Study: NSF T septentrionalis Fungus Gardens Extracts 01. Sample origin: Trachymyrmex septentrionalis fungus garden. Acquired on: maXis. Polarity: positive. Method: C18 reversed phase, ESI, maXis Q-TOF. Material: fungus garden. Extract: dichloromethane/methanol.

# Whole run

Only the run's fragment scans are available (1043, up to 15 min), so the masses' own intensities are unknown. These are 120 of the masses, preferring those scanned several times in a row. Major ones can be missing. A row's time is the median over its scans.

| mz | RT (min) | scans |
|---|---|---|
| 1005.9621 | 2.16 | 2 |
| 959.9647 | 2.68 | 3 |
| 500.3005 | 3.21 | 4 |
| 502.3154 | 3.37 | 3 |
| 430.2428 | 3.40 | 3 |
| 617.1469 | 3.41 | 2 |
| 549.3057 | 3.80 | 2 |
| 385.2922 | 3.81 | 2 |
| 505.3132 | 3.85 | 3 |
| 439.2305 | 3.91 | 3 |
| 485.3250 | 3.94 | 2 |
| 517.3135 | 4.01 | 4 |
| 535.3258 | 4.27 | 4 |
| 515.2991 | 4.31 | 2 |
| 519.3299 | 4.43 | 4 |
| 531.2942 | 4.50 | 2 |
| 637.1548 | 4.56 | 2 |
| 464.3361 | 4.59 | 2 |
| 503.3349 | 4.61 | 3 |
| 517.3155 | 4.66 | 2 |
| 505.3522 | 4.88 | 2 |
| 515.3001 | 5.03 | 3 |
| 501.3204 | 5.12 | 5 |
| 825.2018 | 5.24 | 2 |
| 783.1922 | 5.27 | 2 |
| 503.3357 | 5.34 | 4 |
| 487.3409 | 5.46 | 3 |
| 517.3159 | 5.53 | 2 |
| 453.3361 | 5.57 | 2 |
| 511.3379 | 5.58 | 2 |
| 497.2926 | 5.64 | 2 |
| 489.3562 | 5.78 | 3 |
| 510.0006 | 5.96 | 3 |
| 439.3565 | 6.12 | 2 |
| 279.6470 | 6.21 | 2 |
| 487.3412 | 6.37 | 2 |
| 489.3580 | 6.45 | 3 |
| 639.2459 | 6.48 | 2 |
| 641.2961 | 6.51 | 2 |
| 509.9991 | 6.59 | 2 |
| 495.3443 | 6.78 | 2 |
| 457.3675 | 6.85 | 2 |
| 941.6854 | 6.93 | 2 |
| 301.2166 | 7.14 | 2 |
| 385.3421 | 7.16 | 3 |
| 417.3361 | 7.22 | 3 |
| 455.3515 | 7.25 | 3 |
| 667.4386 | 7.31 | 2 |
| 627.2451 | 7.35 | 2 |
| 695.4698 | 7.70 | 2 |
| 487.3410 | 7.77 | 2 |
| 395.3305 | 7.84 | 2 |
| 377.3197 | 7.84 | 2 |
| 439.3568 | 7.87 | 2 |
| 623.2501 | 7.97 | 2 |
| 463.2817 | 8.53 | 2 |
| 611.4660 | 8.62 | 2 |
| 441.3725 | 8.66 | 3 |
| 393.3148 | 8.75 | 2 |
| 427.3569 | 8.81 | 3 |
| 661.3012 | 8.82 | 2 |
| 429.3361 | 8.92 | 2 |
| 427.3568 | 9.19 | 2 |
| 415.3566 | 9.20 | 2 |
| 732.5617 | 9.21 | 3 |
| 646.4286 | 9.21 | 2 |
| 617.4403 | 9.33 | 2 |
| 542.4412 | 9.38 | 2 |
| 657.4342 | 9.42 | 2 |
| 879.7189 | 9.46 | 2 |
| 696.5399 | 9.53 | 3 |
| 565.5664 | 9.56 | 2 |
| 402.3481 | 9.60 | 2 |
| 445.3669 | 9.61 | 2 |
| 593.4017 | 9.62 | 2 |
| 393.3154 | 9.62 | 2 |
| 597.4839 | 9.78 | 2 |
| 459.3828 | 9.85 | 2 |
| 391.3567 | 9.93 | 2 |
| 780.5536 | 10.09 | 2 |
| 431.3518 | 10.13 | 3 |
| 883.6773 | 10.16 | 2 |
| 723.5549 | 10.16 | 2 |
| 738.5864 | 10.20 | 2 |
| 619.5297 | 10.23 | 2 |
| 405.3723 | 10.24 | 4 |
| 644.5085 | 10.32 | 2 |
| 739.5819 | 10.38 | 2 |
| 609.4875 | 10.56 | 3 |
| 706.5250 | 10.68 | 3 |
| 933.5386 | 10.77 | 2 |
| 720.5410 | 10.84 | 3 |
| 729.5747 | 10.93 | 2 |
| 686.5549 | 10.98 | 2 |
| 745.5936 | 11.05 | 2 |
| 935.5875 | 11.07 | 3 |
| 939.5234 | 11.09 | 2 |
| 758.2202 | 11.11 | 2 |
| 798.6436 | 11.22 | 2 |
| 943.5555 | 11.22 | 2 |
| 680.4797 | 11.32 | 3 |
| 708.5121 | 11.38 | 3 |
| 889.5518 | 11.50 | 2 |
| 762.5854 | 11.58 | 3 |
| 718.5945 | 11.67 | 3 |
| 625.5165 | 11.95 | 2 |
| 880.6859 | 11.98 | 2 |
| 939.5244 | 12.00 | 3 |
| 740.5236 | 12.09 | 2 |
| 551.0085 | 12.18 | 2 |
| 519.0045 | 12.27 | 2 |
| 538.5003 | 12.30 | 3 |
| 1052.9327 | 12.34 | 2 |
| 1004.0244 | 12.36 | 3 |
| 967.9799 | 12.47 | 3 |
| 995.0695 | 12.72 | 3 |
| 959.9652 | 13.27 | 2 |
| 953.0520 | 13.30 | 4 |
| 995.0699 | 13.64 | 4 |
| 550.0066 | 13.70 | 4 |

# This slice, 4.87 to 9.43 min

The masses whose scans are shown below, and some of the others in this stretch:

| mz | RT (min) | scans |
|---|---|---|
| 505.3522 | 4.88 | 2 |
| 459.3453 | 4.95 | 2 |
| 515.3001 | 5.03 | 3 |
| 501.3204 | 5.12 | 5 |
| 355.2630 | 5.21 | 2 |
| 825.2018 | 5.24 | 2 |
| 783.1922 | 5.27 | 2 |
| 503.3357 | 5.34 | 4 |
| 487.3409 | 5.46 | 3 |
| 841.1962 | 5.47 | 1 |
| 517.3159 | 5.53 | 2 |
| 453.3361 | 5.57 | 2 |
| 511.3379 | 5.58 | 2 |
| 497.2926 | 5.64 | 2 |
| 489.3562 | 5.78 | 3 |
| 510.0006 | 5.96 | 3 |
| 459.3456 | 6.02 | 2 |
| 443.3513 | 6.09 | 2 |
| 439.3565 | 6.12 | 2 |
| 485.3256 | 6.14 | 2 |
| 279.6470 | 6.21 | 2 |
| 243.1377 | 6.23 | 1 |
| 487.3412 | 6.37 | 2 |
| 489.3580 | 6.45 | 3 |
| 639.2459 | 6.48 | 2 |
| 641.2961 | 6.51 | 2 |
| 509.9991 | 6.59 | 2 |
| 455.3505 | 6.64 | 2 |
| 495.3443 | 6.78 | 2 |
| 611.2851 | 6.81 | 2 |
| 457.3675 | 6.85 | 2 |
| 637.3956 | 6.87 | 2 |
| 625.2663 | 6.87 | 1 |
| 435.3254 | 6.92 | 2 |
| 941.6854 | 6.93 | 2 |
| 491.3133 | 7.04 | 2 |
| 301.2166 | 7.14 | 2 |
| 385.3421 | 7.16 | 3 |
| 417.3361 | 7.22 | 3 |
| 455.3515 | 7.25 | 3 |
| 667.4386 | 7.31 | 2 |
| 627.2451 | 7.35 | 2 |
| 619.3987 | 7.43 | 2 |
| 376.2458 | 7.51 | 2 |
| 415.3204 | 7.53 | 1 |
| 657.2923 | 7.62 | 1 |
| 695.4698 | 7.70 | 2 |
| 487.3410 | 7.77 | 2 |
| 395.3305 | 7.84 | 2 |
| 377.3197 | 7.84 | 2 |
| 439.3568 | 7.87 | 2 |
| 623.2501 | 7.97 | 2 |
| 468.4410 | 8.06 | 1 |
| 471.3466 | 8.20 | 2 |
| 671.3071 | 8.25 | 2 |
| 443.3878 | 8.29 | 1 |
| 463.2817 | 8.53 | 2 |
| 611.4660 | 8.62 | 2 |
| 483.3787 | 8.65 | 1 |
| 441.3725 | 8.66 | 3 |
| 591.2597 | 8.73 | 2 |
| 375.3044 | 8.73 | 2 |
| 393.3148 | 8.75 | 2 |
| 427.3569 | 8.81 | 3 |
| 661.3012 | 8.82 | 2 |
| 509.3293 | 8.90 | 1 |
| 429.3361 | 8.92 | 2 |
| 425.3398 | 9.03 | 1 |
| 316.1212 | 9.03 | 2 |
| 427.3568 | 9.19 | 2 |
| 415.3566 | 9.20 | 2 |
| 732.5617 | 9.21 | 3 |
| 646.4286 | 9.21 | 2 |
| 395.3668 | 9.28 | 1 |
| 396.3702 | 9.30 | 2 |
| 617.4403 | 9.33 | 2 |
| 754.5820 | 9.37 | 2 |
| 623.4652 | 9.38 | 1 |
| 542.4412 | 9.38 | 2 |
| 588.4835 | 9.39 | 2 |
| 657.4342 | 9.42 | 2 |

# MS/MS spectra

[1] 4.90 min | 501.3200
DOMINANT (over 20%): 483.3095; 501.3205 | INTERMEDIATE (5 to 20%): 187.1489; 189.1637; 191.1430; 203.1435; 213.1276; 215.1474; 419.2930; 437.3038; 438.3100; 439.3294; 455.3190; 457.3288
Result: Ion formula C30H45O6+; adduct and structure open. Confidence 0.99.
Peaks:
  187.1489 C14H19+
  189.1637 C14H21+
  191.1430 C13H19O+
  203.1435 C14H19O+
  213.1276 C15H17O+
  419.2930 C29H39O2+
  437.3038 C29H41O3+ (CH2O2 + H2O lost)
  457.3288 C29H45O4+ (CO2 lost)
  483.3095 C30H43O5+ (H2O lost)
  501.3205 C30H45O6+ precursor

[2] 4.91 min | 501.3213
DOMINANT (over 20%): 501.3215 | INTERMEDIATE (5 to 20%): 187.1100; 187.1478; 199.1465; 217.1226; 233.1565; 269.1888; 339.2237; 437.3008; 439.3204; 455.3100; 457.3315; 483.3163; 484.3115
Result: Tentative composition C30H45O6+.

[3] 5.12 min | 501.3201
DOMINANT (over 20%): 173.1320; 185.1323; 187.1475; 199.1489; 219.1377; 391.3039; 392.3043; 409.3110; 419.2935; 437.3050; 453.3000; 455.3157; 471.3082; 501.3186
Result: Ion formula C30H45O6+; adduct and structure open. Confidence 0.98.
Peaks:
  173.1320 C13H17+
  185.1323 C14H17+
  187.1475 C14H19+
  199.1489 C15H19+
  219.1377 C14H19O2+
  409.3110 C28H41O2+ (C2H4O4 lost)
  419.2935 C29H39O2+
  437.3050 C29H41O3+ (CH2O2 + H2O lost)
  453.3000 C29H41O4+ (CH4O2 lost)
  455.3157 C29H43O4+ (CH2O2 lost)
  471.3082 C29H43O5+ (CH2O lost)
  501.3186 C30H45O6+ precursor

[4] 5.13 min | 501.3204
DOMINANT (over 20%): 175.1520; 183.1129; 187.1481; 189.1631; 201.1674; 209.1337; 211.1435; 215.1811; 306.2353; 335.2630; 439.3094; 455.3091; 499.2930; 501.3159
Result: Tentative composition C30H45O6+. This scan alone may not settle the call.

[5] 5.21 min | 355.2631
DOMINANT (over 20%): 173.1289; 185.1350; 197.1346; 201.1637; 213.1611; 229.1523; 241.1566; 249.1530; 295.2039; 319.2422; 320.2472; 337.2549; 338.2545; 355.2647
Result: Tentative composition C24H35O2+. Much of the strong signal is not assigned to this ion.

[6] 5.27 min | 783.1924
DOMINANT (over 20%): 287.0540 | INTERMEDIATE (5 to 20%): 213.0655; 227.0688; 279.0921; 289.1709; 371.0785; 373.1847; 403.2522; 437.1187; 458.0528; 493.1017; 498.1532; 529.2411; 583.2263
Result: Tentative composition C41H35O16+. This ion alone may not settle the call. Confidence 0.66.
Peaks:
  287.0540 C15H11O6+
  437.1187 C31H17O3+

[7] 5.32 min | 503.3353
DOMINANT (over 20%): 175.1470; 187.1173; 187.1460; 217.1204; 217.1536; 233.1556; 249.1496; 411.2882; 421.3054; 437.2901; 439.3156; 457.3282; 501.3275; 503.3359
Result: Ion formula C30H47O6+; adduct and structure open. This scan alone may not settle the call. Much of the strong signal is not assigned to this ion.

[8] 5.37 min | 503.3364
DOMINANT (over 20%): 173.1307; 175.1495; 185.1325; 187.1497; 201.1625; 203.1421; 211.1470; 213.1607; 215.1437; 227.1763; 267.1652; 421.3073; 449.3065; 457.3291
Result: Ion formula C30H47O6+; adduct and structure open.

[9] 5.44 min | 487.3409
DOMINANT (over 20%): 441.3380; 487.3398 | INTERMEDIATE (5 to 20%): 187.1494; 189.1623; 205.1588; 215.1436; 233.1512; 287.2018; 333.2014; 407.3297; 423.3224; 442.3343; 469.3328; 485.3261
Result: Ion formula C30H47O5+; adduct and structure open.

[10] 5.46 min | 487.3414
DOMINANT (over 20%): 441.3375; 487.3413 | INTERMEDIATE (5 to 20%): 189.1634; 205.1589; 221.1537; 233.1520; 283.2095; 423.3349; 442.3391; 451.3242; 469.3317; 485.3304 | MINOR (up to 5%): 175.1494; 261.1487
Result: Ion formula C30H47O5+; adduct and structure open. Confidence 0.99.
Peaks:
  189.1634 C14H21+
  205.1589 C14H21O+
  221.1537 C14H21O2+
  261.1487 C16H21O3+
  441.3375 C29H45O3+ (CH2O2 lost)
  469.3317 C30H45O4+ (H2O lost)
  487.3413 C30H47O5+ precursor

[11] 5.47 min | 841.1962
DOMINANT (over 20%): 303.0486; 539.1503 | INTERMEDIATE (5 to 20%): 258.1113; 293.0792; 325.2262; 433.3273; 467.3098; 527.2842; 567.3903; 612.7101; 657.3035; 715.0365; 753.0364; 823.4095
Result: Tentative composition C43H37O18+.

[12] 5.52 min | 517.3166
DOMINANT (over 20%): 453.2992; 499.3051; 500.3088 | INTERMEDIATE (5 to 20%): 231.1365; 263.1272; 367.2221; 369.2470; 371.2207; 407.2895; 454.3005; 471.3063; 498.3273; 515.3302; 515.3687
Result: Likely formula C30H44O7 ([M+H]+, ion C30H45O7+). Confidence 0.77.
Peaks:
  263.1272 C15H19O4+
  371.2207 C23H31O4+
  453.2992 C29H41O4+ (CH2O2 + H2O lost)
  499.3051 C30H43O6+ (H2O lost)

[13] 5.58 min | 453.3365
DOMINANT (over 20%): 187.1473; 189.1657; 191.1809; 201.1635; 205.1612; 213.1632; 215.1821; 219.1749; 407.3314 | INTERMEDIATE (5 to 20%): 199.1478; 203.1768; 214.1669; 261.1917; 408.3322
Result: Ion formula C30H45O3+; adduct and structure open. This scan alone may not settle the call. Confidence 0.97.
Peaks:
  187.1473 C14H19+
  199.1478 C15H19+
  201.1635 C15H21+
  213.1632 C16H21+
  219.1749 C15H23O+
  407.3314 C29H43O+ (CH2O2 lost)

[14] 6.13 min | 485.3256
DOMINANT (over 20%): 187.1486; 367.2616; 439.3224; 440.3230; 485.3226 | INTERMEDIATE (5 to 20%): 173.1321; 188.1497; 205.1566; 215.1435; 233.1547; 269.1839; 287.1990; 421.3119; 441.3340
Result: Ion formula C30H45O5+; adduct and structure open. Confidence 0.99.
Peaks:
  173.1321 C13H17+
  187.1486 C14H19+
  215.1435 C15H19O+
  287.1990 C19H27O2+
  367.2616 C25H35O2+
  439.3224 C29H43O3+ (CH2O2 lost)
  441.3340 C29H45O3+ (CO2 lost)
  485.3226 C30H45O5+ precursor

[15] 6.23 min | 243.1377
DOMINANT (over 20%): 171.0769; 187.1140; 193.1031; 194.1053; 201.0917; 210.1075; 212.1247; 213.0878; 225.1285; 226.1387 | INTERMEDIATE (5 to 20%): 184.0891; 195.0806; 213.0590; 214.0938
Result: Ion formula C16H19O2+; adduct and structure open. Much of the strong signal is not assigned to this ion.

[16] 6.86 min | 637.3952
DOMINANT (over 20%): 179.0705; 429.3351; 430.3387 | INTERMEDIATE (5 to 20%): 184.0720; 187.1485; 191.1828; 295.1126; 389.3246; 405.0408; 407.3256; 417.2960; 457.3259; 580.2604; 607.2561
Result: Tentative composition C35H57O10+. Confidence 0.57.
Peaks:
  179.0705 C10H11O3+
  187.1485 C14H19+
  295.1126 C22H15O+
  389.3246 C22H45O5+
  429.3351 C28H45O3+

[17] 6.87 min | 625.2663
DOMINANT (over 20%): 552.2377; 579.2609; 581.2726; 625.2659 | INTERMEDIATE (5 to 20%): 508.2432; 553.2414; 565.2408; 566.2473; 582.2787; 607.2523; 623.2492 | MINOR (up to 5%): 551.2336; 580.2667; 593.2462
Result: Likely formula C35H36N4O7 ([M+H]+, ion C35H37N4O7+). Confidence 0.95. Likely class: Tetrapyrroles and derivatives.
Peaks:
  552.2377 C34H34NO6+ (CH3N3O lost)
  579.2609 C34H35N4O5+ (CH2O2 lost)
  581.2726 C34H37N4O5+ (CO2 lost)
  607.2523 C35H35N4O6+ (H2O lost)
  625.2659 C35H37N4O7+ precursor
Possible structures for C35H36N4O7 [M+H]+ (probability):
  CC1=C(CCC(=O)O)C2=CC3=NC(=Cc4[nH]c(c(=C(C)O)c4C)=CC4=NC(=CC1=N2)C(CCC(=O)O)=C4C)C(C)=C3CCC(=O)O 0.13
  something else 0.87

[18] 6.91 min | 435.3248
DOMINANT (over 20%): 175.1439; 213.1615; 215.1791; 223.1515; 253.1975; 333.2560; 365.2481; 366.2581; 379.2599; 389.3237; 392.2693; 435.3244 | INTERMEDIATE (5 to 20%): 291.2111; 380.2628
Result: Tentative composition C30H43O2+. This scan alone may not settle the call.

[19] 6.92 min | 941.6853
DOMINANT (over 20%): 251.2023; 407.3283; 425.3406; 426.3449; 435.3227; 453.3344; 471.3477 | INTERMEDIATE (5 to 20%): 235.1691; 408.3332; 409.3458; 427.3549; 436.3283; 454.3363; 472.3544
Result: Ion formula C60H93O8+; adduct and structure open. This ion alone may not settle the call. Confidence 0.95.
Peaks:
  235.1691 C15H23O2+
  409.3458 C29H45O+
  425.3406 C29H45O2+
  427.3549 C29H47O2+
  453.3344 C30H45O3+
  471.3477 C30H47O4+
  472.3544 C30H48O4+•

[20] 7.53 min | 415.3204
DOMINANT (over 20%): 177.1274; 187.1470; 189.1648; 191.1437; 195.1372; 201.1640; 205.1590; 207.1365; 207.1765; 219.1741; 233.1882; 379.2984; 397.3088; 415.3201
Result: Ion formula C27H43O3+; adduct and structure open. Confidence 1.00.
Peaks:
  177.1274 C12H17O+
  187.1470 C14H19+
  191.1437 C13H19O+
  195.1372 C12H19O2+
  201.1640 C15H21+
  205.1590 C14H21O+
  219.1741 C15H23O+
  379.2984 C27H39O+ (2 H2O lost)
  397.3088 C27H41O2+ (H2O lost)
  415.3201 C27H43O3+ precursor

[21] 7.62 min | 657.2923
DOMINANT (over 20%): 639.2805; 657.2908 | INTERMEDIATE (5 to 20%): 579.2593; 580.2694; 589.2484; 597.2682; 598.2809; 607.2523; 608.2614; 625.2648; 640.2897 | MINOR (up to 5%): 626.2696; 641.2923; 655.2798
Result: Likely formula C36H40N4O8 ([M+H]+, ion C36H41N4O8+). Confidence 0.93. Likely class: Tetrapyrroles and derivatives.
Peaks:
  579.2593 C34H35N4O5+ (C2H6O3 lost)
  597.2682 C34H37N4O6+ (C2H4O2 lost)
  607.2523 C35H35N4O6+
  608.2614 C35H36N4O6+•
  625.2648 C35H37N4O7+ (CH4O lost)
  639.2805 C36H39N4O7+ (H2O lost)
  640.2897 C36H40N4O7+•
  657.2908 C36H41N4O8+ precursor

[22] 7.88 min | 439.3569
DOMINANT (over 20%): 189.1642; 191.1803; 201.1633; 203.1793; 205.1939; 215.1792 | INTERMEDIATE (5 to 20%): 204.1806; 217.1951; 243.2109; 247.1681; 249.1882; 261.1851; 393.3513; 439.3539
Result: Ion formula C30H47O2+; adduct and structure open. Confidence 1.00. Likely class: Prenol lipids.
Peaks:
  189.1642 C14H21+
  201.1633 C15H21+
  203.1793 C15H23+
  205.1939 C15H25+
  215.1792 C16H23+
  217.1951 C16H25+
  243.2109 C18H27+
  247.1681 C16H23O2+
  261.1851 C17H25O2+
  393.3513 C29H45+ (CH2O2 lost)
  439.3539 C30H47O2+ precursor

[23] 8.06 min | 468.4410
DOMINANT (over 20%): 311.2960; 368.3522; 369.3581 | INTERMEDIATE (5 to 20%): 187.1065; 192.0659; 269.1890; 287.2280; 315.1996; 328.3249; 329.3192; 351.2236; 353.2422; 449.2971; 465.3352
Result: Ion formula C29H58NO3+; adduct and structure open. Confidence 0.91.
Peaks:
  368.3522 C23H46NO2+

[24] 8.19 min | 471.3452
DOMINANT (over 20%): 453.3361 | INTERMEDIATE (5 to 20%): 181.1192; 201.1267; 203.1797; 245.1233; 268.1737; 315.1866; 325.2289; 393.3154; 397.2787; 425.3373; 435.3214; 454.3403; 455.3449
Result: Ion formula C30H47O4+; adduct and structure open. Confidence 0.97.
Peaks:
  201.1267 C14H17O+
  203.1797 C15H23+
  393.3154 C28H41O+ (C2H6O3 lost)
  453.3361 C30H45O3+ (H2O lost)
Possible structures for C30H46O4 [M+H]+ (probability):
  enoxolone, CC1(C(=O)O)CCC2(C)CCC3(C)C(=CC(=O)C4C5(C)CCC(O)C(C)(C)C5CCC43C)C2C1 0.21
  Gypsogenin, CC1(C)CCC2(C(=O)O)CCC3(C)C(=CCC4C5(C)CCC(O)C(C)(C=O)C5CCC43C)C2C1 0.05
  something else 0.74

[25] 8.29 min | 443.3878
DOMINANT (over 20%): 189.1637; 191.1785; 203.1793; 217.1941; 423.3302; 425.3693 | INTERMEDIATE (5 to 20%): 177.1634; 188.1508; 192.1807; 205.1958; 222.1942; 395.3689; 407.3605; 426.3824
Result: Ion formula C30H51O2+; adduct and structure open. Confidence 0.99. Likely class: Prenol lipids.
Peaks:
  177.1634 C13H21+
  189.1637 C14H21+
  191.1785 C14H23+
  203.1793 C15H23+
  205.1958 C15H25+
  217.1941 C16H25+
Possible structures for C30H50O2 [M+H]+ (probability):
  3-epi-glochidiol, C=C(C)C1CCC2(C)CCC3(C)C(CCC4C5(C)C(O)CC(O)C(C)(C)C5CCC43C)C12 0.19
  Betulin, C=C(C)C1CCC2(CO)CCC3(C)C(CCC4C5(C)CCC(O)C(C)(C)C5CCC43C)C12 0.06
  22-hydroxy-6-hopanone, CC(C)(O)C1CCC2(C)C1CCC1(C)C2CCC2C3(C)CCCC(C)(C)C3C(=O)CC21C 0.06
  Calenduladiol, C=C(C)C1CCC2(C)C(O)CC3(C)C(CCC4C5(C)CCC(O)C(C)(C)C5CCC43C)C12 0.05
  something else 0.64

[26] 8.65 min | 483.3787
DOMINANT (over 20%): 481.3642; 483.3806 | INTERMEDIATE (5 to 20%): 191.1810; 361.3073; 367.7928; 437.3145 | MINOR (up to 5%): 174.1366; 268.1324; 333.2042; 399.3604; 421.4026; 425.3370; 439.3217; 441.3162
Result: Candidate ion formulas, none certain: C27H51N2O5+, score 0.11.

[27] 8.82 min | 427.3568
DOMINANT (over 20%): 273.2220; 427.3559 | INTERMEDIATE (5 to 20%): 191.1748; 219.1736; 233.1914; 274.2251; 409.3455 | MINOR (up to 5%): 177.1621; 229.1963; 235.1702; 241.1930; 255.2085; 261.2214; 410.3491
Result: Ion formula C29H47O2+; adduct and structure open. Confidence 0.98.
Peaks:
  219.1736 C15H23O+
  235.1702 C15H23O2+
  261.2214 C18H29O+
  273.2220 C19H29O+
  409.3455 C29H45O+ (H2O lost)
  427.3559 C29H47O2+ precursor

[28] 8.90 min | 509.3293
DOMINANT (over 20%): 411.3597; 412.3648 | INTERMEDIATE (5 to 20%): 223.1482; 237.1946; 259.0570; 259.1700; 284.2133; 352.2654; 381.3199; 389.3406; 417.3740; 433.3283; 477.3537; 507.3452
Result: Tentative composition C29H49O5S+. Confidence 0.57.
Peaks:
  223.1482 C17H19+
  259.1700 C17H23O2+
  381.3199 C24H45OS+
  389.3406 C26H45O2+
  411.3597 C29H47O+ (H2O4S lost)
  417.3740 C28H49O2+ (CO3S lost)

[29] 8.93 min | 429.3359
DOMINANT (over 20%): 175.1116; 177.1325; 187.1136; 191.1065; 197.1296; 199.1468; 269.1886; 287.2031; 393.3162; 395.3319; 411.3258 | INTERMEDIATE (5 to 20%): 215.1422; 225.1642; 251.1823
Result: Ion formula C28H45O3+; adduct and structure open. Confidence 1.00.
Peaks:
  175.1116 C12H15O+
  191.1065 C12H15O2+
  215.1422 C15H19O+
  225.1642 C17H21+
  269.1886 C19H25O+
  393.3162 C28H41O+ (2 H2O lost)
  411.3258 C28H43O2+ (H2O lost)

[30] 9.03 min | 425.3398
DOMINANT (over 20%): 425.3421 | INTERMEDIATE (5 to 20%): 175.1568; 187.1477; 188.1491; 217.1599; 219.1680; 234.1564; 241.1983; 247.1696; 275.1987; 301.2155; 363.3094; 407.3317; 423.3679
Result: Tentative composition C29H45O2+.

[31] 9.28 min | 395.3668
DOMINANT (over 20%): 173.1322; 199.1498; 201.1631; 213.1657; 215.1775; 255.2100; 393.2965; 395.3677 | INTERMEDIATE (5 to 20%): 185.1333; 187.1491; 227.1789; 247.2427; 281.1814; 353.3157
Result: Tentative composition C29H47+.

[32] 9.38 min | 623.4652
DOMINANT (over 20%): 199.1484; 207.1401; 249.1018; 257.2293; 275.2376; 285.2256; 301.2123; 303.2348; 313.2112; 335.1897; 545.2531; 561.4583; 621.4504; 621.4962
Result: Candidate ion formulas, none certain: C32H67N2O7S+, score 0.08.

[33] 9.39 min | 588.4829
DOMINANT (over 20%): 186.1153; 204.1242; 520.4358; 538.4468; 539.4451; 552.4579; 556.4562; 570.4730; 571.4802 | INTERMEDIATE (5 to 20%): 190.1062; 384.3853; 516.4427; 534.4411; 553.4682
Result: Likely formula C33H65NO7 ([M+H]+, ion C33H66NO7+). Confidence 0.93.
Peaks:
  516.4427 C33H58NO3+
  520.4358 C32H58NO4+
  538.4468 C32H60NO5+
  556.4562 C32H62NO6+ (CH4O lost)
  570.4730 C33H64NO6+ (H2O lost)

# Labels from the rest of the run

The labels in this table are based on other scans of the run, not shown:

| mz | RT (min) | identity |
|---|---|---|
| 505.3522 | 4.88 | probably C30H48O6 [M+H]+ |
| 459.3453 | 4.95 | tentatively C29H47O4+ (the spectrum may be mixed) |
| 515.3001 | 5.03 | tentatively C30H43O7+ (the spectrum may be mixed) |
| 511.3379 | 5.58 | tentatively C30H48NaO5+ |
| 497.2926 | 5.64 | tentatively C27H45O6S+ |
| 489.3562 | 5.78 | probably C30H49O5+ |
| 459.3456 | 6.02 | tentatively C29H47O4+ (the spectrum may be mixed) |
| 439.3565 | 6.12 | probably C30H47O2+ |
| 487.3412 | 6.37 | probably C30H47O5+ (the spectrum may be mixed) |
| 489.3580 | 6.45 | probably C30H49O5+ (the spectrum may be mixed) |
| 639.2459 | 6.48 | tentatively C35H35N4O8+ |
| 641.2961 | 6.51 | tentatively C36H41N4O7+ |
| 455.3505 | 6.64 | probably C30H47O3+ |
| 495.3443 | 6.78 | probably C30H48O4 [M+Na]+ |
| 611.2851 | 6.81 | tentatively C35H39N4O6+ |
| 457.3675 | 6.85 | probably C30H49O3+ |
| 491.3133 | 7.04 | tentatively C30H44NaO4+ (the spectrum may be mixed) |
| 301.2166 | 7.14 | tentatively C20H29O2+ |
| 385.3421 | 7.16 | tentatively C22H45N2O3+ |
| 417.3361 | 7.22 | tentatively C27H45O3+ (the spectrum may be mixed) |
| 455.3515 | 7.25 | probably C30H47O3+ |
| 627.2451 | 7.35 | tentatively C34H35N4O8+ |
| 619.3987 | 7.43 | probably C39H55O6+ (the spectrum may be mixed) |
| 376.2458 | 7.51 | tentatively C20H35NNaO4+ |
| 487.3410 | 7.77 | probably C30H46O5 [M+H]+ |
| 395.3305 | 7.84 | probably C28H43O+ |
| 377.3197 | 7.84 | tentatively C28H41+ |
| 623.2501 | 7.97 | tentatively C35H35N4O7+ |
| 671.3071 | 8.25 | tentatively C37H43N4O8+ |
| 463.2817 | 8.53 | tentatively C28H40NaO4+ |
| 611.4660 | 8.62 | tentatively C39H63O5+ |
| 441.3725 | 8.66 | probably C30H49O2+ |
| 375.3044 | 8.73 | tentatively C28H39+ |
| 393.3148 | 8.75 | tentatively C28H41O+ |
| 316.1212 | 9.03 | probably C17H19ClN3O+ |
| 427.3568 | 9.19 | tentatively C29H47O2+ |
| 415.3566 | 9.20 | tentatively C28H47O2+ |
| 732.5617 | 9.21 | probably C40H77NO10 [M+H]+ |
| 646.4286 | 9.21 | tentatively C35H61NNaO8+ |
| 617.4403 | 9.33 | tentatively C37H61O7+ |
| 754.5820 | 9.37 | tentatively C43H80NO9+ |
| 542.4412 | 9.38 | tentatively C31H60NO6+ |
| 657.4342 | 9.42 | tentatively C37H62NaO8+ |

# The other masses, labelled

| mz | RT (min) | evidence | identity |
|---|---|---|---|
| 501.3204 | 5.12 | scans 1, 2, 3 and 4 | C30H45O6+ |
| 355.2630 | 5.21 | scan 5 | tentatively C24H35O2+ (the spectrum may be mixed) |
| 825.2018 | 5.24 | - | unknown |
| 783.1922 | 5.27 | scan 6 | tentatively C41H35O16+ |
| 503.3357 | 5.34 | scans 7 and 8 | probably C30H47O6+ (the spectrum may be mixed) |
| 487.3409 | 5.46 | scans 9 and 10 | probably C30H47O5+ |
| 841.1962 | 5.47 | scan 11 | tentatively C43H37O18+ |
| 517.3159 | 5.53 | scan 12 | probably C30H44O7 [M+H]+ |
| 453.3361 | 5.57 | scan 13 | probably C30H45O3+ |
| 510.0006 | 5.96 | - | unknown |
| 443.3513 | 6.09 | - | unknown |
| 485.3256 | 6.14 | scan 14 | C30H45O5+ |
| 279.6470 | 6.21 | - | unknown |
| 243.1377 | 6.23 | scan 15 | probably C16H19O2+ (the spectrum may be mixed) |
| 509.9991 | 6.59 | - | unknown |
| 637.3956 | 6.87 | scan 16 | tentatively C35H57O10+ |
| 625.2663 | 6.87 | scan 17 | probably C35H36N4O7 [M+H]+ |
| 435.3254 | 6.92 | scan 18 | tentatively C30H43O2+ |
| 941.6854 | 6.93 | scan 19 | probably C60H93O8+ |
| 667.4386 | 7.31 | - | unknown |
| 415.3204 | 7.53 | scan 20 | C27H43O3+ |
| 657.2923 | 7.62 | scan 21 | probably C36H40N4O8 [M+H]+ |
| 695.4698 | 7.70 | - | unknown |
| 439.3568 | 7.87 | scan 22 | C30H47O2+ |
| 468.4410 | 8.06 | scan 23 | C29H58NO3+ |
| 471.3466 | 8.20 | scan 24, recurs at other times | C30H47O4+ (perhaps background, or a peak's tail) |
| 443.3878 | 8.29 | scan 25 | C30H51O2+ |
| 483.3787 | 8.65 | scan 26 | unknown |
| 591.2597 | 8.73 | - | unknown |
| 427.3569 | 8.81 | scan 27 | C29H47O2+ |
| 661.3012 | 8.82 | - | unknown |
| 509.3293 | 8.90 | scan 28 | tentatively C29H49O5S+ |
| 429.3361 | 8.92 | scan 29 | C28H45O3+ |
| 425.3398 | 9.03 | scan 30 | tentatively C29H45O2+ |
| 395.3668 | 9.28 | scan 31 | tentatively C29H47+ |
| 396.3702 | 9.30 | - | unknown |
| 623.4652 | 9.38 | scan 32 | unknown |
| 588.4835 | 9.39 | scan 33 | probably C33H65NO7 [M+H]+ |